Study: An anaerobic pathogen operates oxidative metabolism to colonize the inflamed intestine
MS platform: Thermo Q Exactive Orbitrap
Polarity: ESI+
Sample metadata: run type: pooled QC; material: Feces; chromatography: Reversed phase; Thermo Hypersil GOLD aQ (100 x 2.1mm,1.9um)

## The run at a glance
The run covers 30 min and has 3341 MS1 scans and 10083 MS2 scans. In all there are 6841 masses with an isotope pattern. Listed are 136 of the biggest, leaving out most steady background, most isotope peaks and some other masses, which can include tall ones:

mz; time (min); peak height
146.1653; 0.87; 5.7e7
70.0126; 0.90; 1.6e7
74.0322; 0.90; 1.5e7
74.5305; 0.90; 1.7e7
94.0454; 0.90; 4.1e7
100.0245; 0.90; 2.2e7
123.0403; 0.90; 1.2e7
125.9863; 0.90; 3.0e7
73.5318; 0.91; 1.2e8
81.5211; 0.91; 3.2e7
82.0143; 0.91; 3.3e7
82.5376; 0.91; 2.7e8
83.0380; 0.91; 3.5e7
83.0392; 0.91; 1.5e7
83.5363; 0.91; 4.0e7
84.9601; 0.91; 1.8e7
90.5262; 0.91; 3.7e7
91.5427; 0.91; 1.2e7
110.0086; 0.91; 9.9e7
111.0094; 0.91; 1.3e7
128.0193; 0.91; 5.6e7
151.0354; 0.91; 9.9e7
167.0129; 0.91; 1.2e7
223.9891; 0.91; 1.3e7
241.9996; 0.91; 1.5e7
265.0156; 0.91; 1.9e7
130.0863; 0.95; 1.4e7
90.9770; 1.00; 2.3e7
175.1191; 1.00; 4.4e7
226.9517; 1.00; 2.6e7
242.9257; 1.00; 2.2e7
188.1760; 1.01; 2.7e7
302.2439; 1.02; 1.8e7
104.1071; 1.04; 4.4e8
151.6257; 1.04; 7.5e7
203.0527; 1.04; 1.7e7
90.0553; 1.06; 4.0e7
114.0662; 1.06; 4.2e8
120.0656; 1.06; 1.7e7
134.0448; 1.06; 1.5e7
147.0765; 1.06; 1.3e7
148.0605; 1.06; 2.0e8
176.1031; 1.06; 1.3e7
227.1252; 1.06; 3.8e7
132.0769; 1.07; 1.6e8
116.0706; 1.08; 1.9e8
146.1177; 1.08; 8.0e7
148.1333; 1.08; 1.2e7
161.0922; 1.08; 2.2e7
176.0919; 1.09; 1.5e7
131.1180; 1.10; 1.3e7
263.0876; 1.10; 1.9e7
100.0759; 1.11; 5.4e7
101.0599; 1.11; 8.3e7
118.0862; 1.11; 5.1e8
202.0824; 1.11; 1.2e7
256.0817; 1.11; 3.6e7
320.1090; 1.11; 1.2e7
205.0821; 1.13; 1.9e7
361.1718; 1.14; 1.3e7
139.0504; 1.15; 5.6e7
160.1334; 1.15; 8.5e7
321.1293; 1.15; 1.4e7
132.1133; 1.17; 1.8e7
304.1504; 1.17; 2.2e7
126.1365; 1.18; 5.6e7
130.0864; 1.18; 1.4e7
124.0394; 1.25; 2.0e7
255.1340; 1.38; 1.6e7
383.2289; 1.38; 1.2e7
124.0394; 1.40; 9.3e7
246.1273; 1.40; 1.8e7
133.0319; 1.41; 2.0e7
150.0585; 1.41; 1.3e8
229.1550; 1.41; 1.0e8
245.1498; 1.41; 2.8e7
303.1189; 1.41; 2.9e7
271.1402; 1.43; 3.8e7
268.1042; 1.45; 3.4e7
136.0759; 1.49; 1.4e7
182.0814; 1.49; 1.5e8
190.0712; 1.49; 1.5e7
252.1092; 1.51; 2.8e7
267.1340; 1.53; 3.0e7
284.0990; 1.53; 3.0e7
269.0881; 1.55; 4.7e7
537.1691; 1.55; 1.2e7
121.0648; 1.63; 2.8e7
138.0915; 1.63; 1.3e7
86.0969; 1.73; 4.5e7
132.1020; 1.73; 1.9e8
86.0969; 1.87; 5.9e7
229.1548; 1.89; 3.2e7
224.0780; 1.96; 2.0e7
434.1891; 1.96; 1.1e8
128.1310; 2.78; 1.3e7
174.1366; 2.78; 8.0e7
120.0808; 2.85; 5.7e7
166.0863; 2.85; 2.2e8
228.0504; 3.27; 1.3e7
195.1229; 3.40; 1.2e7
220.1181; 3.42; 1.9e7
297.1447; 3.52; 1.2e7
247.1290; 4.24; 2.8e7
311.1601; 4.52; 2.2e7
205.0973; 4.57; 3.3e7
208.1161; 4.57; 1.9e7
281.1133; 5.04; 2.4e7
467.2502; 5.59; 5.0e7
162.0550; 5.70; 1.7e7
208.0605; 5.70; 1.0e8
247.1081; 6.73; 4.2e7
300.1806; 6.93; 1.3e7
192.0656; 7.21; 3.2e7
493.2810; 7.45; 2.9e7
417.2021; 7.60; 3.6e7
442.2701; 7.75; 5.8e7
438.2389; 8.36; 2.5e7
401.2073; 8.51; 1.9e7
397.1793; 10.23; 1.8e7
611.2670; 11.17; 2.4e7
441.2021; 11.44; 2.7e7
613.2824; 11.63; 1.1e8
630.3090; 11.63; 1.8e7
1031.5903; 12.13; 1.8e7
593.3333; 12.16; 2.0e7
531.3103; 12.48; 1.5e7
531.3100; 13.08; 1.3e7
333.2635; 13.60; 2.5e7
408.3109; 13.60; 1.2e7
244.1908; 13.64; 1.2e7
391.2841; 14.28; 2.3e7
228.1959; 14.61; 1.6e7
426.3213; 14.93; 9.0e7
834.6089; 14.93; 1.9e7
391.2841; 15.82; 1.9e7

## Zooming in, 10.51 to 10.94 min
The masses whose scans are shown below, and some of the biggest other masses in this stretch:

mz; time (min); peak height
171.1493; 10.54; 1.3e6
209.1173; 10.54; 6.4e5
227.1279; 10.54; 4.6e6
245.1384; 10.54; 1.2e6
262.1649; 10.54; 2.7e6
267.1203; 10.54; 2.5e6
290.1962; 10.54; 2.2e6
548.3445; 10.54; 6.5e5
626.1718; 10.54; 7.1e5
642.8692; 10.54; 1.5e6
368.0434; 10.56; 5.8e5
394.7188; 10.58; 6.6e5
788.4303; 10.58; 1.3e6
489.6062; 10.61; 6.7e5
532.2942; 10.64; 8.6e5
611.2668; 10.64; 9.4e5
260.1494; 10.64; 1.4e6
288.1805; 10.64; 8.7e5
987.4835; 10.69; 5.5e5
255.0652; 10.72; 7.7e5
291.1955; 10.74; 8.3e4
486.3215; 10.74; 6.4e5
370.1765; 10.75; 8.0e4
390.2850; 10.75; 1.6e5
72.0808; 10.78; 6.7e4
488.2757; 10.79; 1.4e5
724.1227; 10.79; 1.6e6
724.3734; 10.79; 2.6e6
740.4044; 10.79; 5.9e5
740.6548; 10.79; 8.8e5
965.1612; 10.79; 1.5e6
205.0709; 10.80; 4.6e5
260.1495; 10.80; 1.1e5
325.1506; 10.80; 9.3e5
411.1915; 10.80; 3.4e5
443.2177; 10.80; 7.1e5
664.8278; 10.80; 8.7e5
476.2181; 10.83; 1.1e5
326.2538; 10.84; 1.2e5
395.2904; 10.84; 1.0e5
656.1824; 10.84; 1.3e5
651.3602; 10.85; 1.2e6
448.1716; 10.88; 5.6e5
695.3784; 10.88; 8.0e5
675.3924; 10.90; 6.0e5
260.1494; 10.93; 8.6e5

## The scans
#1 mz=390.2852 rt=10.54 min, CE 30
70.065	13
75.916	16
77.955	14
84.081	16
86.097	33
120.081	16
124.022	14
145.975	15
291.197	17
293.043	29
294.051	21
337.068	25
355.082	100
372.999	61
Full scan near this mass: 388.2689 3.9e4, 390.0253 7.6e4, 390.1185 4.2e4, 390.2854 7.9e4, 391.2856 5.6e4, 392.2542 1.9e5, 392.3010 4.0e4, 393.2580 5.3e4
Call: By mass alone: 120.081 C8H10N+, 86.097 C5H12N+, 84.081 C5H10N+, 70.065 C4H8N+. Commonly read as 120.081 (phenylalanine immonium), 86.097 (leucine or isoleucine immonium), 84.081 (lysine or pipecolate immonium), though other structures fit. Formula: undetermined. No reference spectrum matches. The spectrum may be mixed.

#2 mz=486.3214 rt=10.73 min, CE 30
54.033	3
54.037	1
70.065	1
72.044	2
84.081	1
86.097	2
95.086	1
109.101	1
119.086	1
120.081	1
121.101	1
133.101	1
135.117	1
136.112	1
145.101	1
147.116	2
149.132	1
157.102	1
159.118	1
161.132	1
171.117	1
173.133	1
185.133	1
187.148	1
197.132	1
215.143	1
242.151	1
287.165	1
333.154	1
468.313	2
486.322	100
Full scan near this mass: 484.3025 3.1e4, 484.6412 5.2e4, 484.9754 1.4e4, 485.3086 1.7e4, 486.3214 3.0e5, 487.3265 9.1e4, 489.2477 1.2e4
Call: Likely formula C29H43NO5 ([M+H]+, ion C29H44NO5+). Confidence 0.79.
Peak assignments: 486.322 C29H44NO5+ precursor | 468.313 C29H42NO4+ loss of H2O | 287.165 C18H23O3+ | 215.143 C15H19O+ | 197.132 C15H17+ | 187.148 C14H19+ | 185.133 C14H17+ | 173.133 C13H17+ | 171.117 C13H15+ | 161.132 C12H17+ | 159.118 C12H15+ | 157.102 C12H13+ | 149.132 C11H17+ | 147.116 C11H15+ | 145.101 C11H13+ | 136.112 C9H14N+ | 135.117 C10H15+ | 133.101 C10H13+ | 121.101 C9H13+ | 120.081 C8H10N+ | 119.086 C9H11+ | 109.101 C8H13+ | 95.086 C7H11+ | 86.097 C5H12N+ | 84.081 C5H10N+ | 72.044 C3H6NO+ | 70.065 C4H8N+ | 54.033 C3H4N+

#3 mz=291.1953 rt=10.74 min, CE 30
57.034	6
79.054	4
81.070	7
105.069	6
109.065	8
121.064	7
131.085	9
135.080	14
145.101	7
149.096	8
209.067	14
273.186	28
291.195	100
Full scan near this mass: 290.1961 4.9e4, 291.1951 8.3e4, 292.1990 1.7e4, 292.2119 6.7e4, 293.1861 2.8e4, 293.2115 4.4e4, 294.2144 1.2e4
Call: The ion is C18H27O3+. Confidence 0.99.
Possible structures for C18H26O3 [M+H]+ (probability): Ecklonialactone A, CCC1OC(=O)CCCCC=CCC=CC2C1CC1OC12 (16%) | CCC1C=CC(=O)C1=CC=CCCCCCCCC(=O)O (7%) | CCC=CC=C1C(=O)C=CC1CCCCCCCC(=O)O (5%) | not listed (72%)
Peak assignments: 291.195 C18H27O3+ precursor | 273.186 C18H25O2+ loss of H2O | 149.096 C10H13O+ | 145.101 C11H13+ | 135.080 C9H11O+ | 131.085 C10H11+ | 121.064 C8H9O+ | 109.065 C7H9O+ | 105.069 C8H9+ | 81.070 C6H9+ | 79.054 C6H7+ | 57.034 C3H5O+

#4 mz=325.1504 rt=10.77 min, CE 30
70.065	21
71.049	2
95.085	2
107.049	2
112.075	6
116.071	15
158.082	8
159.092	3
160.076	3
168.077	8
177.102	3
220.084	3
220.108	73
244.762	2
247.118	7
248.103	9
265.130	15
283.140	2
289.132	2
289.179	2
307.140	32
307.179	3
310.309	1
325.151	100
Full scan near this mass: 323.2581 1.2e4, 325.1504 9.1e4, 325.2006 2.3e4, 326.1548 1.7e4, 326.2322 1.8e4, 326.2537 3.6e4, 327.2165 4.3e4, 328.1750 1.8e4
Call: Likely formula C14H20N4O5 ([M+H]+, ion C14H21N4O5+). Confidence 0.96. Class: Carboxylic acids and derivatives.
Peak assignments: 325.151 C14H21N4O5+ precursor | 307.140 C14H19N4O4+ loss of H2O | 265.130 C12H17N4O3+ loss of C2H4O2 | 248.103 C12H14N3O3+ loss of C2H7NO2 | 247.118 C12H15N4O2+ loss of C2H6O3 | 220.108 C11H14N3O2+ | 177.102 C10H13N2O+ | 168.077 C7H10N3O2+ | 160.076 C10H10NO+ | 159.092 C10H11N2+ | 158.082 C7H12NO3+ | 116.071 C5H10NO2+ | 112.075 C6H10NO+ | 70.065 C4H8N+

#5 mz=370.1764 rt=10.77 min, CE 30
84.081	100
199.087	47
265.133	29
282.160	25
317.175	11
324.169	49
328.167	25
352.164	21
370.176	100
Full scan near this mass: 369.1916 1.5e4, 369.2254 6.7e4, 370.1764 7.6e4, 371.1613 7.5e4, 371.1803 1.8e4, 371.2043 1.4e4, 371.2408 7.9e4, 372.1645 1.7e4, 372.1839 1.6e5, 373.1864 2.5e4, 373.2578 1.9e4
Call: Tentative composition C20H24N3O4+. Confidence 0.85.
Peak assignments: 370.176 C20H24N3O4+ precursor | 282.160 C17H20N3O+ loss of C3H4O3 | 265.133 C17H17N2O+ | 199.087 C12H11N2O+ | 84.081 C5H10N+

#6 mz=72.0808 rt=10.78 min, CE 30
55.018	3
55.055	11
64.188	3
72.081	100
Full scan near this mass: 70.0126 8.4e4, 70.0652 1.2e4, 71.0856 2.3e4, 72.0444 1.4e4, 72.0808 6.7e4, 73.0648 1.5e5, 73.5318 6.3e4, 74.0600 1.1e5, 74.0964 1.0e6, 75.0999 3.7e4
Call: The ion is C4H10N+. Confidence 1.00.
Peak assignments: 72.081 C4H10N+ precursor | 55.055 C4H7+ loss of NH3

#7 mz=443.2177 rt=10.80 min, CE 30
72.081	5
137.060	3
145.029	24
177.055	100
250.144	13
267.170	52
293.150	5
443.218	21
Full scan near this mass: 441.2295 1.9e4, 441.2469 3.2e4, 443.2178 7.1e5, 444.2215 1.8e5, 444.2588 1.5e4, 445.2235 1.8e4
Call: The ion is C24H31N2O6+. Confidence 0.95. Class: Cinnamic acids and derivatives.
Peak assignments: 443.218 C24H31N2O6+ precursor | 293.150 C15H21N2O4+ | 267.170 C14H23N2O3+ | 250.144 C14H20NO3+ | 177.055 C10H9O3+ | 145.029 C9H5O2+ | 72.081 C4H10N+

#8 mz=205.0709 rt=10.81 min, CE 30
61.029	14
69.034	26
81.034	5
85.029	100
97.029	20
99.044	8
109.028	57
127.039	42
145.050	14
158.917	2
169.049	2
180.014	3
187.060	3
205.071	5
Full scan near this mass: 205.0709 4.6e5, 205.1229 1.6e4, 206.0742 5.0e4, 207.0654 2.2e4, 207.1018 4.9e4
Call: The ion is C8H13O6+. Confidence 1.00.
Peak assignments: 205.071 C8H13O6+ precursor | 145.050 C6H9O4+ loss of C2H4O2 | 127.039 C6H7O3+ loss of C2H6O3 | 109.028 C6H5O2+ | 99.044 C5H7O2+ | 97.029 C5H5O2+ | 85.029 C4H5O2+ | 81.034 C5H5O+ | 69.034 C4H5O+ | 61.029 C2H5O2+

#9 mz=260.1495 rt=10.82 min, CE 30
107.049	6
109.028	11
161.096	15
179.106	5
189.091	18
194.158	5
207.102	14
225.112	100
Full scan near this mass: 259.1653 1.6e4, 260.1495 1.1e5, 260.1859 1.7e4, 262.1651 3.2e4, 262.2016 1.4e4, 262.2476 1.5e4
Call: The ion is C12H22NO5+. Confidence 1.00.
Peak assignments: 225.112 C12H17O4+ loss of H2O + NH3 | 207.102 C12H15O3+ loss of 2 H2O + NH3 | 189.091 C12H13O2+ | 179.106 C11H15O2+ | 161.096 C11H13O+ | 109.028 C6H5O2+ | 107.049 C7H7O+

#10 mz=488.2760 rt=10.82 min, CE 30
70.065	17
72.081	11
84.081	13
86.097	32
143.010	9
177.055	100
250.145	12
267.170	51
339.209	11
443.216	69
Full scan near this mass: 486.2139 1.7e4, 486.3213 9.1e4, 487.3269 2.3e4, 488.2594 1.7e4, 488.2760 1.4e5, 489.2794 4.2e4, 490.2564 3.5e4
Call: By mass alone: 86.097 C5H12N+, 84.081 C5H10N+, 72.081 C4H10N+, 70.065 C4H8N+. Commonly read as 86.097 (leucine or isoleucine immonium), 70.065 (proline immonium), though other structures fit. Formula: undetermined. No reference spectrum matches.

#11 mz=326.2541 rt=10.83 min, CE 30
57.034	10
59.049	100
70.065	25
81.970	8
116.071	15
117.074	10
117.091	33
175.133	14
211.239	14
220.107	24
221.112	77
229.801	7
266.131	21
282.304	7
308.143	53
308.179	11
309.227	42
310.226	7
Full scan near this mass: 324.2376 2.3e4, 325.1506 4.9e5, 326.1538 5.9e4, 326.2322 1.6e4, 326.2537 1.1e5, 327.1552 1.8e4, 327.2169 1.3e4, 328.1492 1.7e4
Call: The ion is C15H36NO6+. Confidence 0.99. Class: Organooxygen compounds.
Peak assignments: 309.227 C15H33O6+ loss of NH3 | 175.133 C9H19O3+ | 117.091 C6H13O2+ | 59.049 C3H7O+ | 57.034 C3H5O+

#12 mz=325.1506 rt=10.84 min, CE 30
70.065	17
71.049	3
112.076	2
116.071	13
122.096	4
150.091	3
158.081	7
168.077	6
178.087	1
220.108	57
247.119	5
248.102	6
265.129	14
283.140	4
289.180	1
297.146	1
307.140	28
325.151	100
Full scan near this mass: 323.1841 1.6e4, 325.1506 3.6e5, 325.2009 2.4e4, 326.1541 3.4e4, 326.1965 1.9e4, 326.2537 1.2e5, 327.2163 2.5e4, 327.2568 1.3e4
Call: Likely formula C14H20N4O5 ([M+H]+, ion C14H21N4O5+). Confidence 0.85. Class: Carboxylic acids and derivatives.
Peak assignments: 325.151 C14H21N4O5+ precursor | 307.140 C14H19N4O4+ loss of H2O | 283.140 C12H19N4O4+ loss of C2H2O | 265.129 C12H17N4O3+ loss of C2H4O2 | 248.102 C12H14N3O3+ loss of C2H7NO2 | 247.119 C12H15N4O2+ loss of C2H6O3 | 220.108 C11H14N3O2+ | 168.077 C7H10N3O2+ | 158.081 C7H12NO3+ | 150.091 C9H12NO+ | 122.096 C8H12N+ | 116.071 C5H10NO2+ | 112.076 C6H10NO+ | 71.049 C4H7O+ | 70.065 C4H8N+

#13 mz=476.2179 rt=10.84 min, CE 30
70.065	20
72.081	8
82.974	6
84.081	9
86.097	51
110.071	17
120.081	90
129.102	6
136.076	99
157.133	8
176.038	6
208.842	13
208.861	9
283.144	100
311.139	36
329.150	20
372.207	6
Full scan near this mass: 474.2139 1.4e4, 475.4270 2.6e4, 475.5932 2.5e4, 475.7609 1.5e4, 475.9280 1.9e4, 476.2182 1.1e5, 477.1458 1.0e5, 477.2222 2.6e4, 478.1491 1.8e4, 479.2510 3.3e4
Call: Likely formula C27H29N3O5 ([M+H]+, ion C27H30N3O5+). Confidence 0.98.
Possible structures for C27H29N3O5 [M+H]+ (probability): Phe-Tyr-Phe, NC(Cc1ccccc1)C(=O)NC(Cc1ccc(O)cc1)C(=O)NC(Cc1ccccc1)C(=O)O (49%) | Tyr-Phe-Phe, NC(Cc1ccc(O)cc1)C(=O)NC(Cc1ccccc1)C(=O)NC(Cc1ccccc1)C(=O)O (13%) | Phe-Phe-Tyr, NC(Cc1ccccc1)C(=O)NC(Cc1ccccc1)C(=O)NC(Cc1ccc(O)cc1)C(=O)O (11%) | not listed (27%)
Peak assignments: 372.207 C24H26N3O+ | 329.150 C18H21N2O4+ | 311.139 C18H19N2O3+ | 283.144 C17H19N2O2+ | 157.133 C8H17N2O+ | 136.076 C8H10NO+ | 129.102 C6H13N2O+ | 120.081 C8H10N+ | 110.071 C5H8N3+ | 86.097 C5H12N+ | 84.081 C5H10N+ | 72.081 C4H10N+ | 70.065 C4H8N+

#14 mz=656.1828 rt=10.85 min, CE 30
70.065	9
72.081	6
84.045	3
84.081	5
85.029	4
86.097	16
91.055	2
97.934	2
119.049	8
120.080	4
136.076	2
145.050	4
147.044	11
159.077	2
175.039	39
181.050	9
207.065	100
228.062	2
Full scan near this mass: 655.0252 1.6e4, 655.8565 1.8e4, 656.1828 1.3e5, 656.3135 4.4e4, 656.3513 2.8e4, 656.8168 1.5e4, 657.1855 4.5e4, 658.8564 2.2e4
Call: Tentative composition C28H34NO17+. Confidence 0.80.
Peak assignments: 207.065 C11H11O4+ | 181.050 C9H9O4+ | 175.039 C10H7O3+ | 147.044 C9H7O2+ | 119.049 C8H7O+

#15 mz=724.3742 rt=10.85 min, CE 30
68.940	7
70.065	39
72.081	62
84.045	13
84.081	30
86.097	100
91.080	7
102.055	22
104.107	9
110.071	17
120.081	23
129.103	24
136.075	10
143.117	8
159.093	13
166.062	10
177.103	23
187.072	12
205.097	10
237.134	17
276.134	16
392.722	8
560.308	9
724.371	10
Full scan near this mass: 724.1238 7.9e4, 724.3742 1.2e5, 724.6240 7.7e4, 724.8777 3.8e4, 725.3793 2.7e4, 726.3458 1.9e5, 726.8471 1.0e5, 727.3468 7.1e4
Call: By mass alone: 136.075 C8H10NO+, 129.103 C6H13N2O+, 120.081 C8H10N+, 110.071 C5H8N3+, 104.107 C5H14NO+, 102.055 C4H8NO2+, 86.097 C5H12N+, 84.081 C5H10N+, 72.081 C4H10N+, 70.065 C4H8N+. Commonly read as 120.081 (phenylalanine immonium), 110.071 (histidine immonium), 86.097 (leucine or isoleucine immonium), though other structures fit. Candidate ion formulas, none certain: C27H59N5O15P+, score 0.09. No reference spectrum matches. The spectrum may be mixed.

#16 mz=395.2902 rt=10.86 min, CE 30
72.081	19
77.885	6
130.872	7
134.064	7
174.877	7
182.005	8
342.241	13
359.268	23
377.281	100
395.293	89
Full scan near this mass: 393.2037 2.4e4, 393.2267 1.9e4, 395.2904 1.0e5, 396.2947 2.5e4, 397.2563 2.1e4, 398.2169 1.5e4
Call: Precursor loses H2O to 377.281, 2 H2O to 359.268. Candidate ion formulas, none certain: C22H39N2O4+, score 0.92. The first would be C22H38N2O4 as [M+H]+. Assuming C22H39N2O4+: assigned ions: 377.281 C22H37N2O3+, 72.081 C4H10N+. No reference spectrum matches.

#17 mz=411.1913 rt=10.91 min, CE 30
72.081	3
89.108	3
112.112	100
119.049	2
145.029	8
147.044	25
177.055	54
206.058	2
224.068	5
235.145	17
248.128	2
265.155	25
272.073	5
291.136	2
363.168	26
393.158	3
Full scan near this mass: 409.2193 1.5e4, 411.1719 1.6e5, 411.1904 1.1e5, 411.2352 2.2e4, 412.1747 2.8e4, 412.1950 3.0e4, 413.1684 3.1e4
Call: Likely formula C23H26N2O5 ([M+H]+, ion C23H27N2O5+). Confidence 0.99. Class: Cinnamic acids and derivatives.
Possible structures for C23H26N2O5 [M+H]+ (probability): COc1cc(C=CC(=O)NCCCCNC(=O)C=Cc2ccc(O)cc2)ccc1O (48%) | Coumaroyl feruloylputrescine, COc1cc(C=CC(=O)N(CCCCN)C(=O)C=Cc2ccc(O)cc2)ccc1O (4%) | not listed (48%)
Peak assignments: 265.155 C14H21N2O3+ | 235.145 C13H19N2O2+ | 177.055 C10H9O3+ | 147.044 C9H7O2+ | 145.029 C9H5O2+ | 112.112 C7H14N+

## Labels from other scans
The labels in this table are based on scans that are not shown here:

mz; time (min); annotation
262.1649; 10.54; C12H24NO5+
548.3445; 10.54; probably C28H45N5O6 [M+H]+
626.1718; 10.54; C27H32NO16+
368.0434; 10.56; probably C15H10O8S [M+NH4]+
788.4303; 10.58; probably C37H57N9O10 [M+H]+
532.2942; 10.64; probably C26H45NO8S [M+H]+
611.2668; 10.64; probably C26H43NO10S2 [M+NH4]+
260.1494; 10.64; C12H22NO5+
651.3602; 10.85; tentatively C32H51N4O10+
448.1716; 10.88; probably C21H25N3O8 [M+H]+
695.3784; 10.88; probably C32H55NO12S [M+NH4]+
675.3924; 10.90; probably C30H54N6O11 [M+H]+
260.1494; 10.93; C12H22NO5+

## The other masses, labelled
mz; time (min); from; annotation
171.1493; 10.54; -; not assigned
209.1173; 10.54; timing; probably [M+H-2H2O]+ of the molecule that gives 262.1649 (C12H20O5)
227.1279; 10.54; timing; probably [M+H-H2O]+ of the molecule that gives 262.1649 (C12H20O5)
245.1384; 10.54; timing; probably [M+H]+ of the molecule that gives 262.1649 (C12H20O5)
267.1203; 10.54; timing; probably [M+Na]+ of the molecule that gives 262.1649 (C12H20O5)
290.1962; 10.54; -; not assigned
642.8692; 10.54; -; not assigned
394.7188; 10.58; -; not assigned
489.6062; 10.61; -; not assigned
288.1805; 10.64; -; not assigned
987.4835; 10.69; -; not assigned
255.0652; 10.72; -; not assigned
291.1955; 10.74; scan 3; C18H27O3+
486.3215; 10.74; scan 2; probably C29H43NO5 [M+H]+
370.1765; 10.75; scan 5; tentatively C20H24N3O4+
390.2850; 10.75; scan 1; not assigned
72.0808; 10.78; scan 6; C4H10N+
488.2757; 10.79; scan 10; not assigned
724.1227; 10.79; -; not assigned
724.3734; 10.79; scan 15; not assigned
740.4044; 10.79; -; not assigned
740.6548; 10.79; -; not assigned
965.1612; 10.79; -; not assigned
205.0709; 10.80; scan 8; C8H13O6+
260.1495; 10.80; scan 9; C12H22NO5+
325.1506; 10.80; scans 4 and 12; probably C14H20N4O5 [M+H]+
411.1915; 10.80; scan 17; probably C23H26N2O5 [M+H]+
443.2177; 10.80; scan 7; C24H31N2O6+
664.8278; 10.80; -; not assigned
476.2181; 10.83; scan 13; probably C27H29N3O5 [M+H]+
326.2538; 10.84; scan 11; C15H36NO6+
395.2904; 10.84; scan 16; not assigned
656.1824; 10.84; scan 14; tentatively C28H34NO17+

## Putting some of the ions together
- At 10.54 min, 5 masses probably come from one molecule, C12H20O5: 262.1649 [M+NH4]+, 245.1384 [M+H]+, 267.1203 [M+Na]+, 227.1279 [M+H-H2O]+ and 209.1173 [M+H-2H2O]+.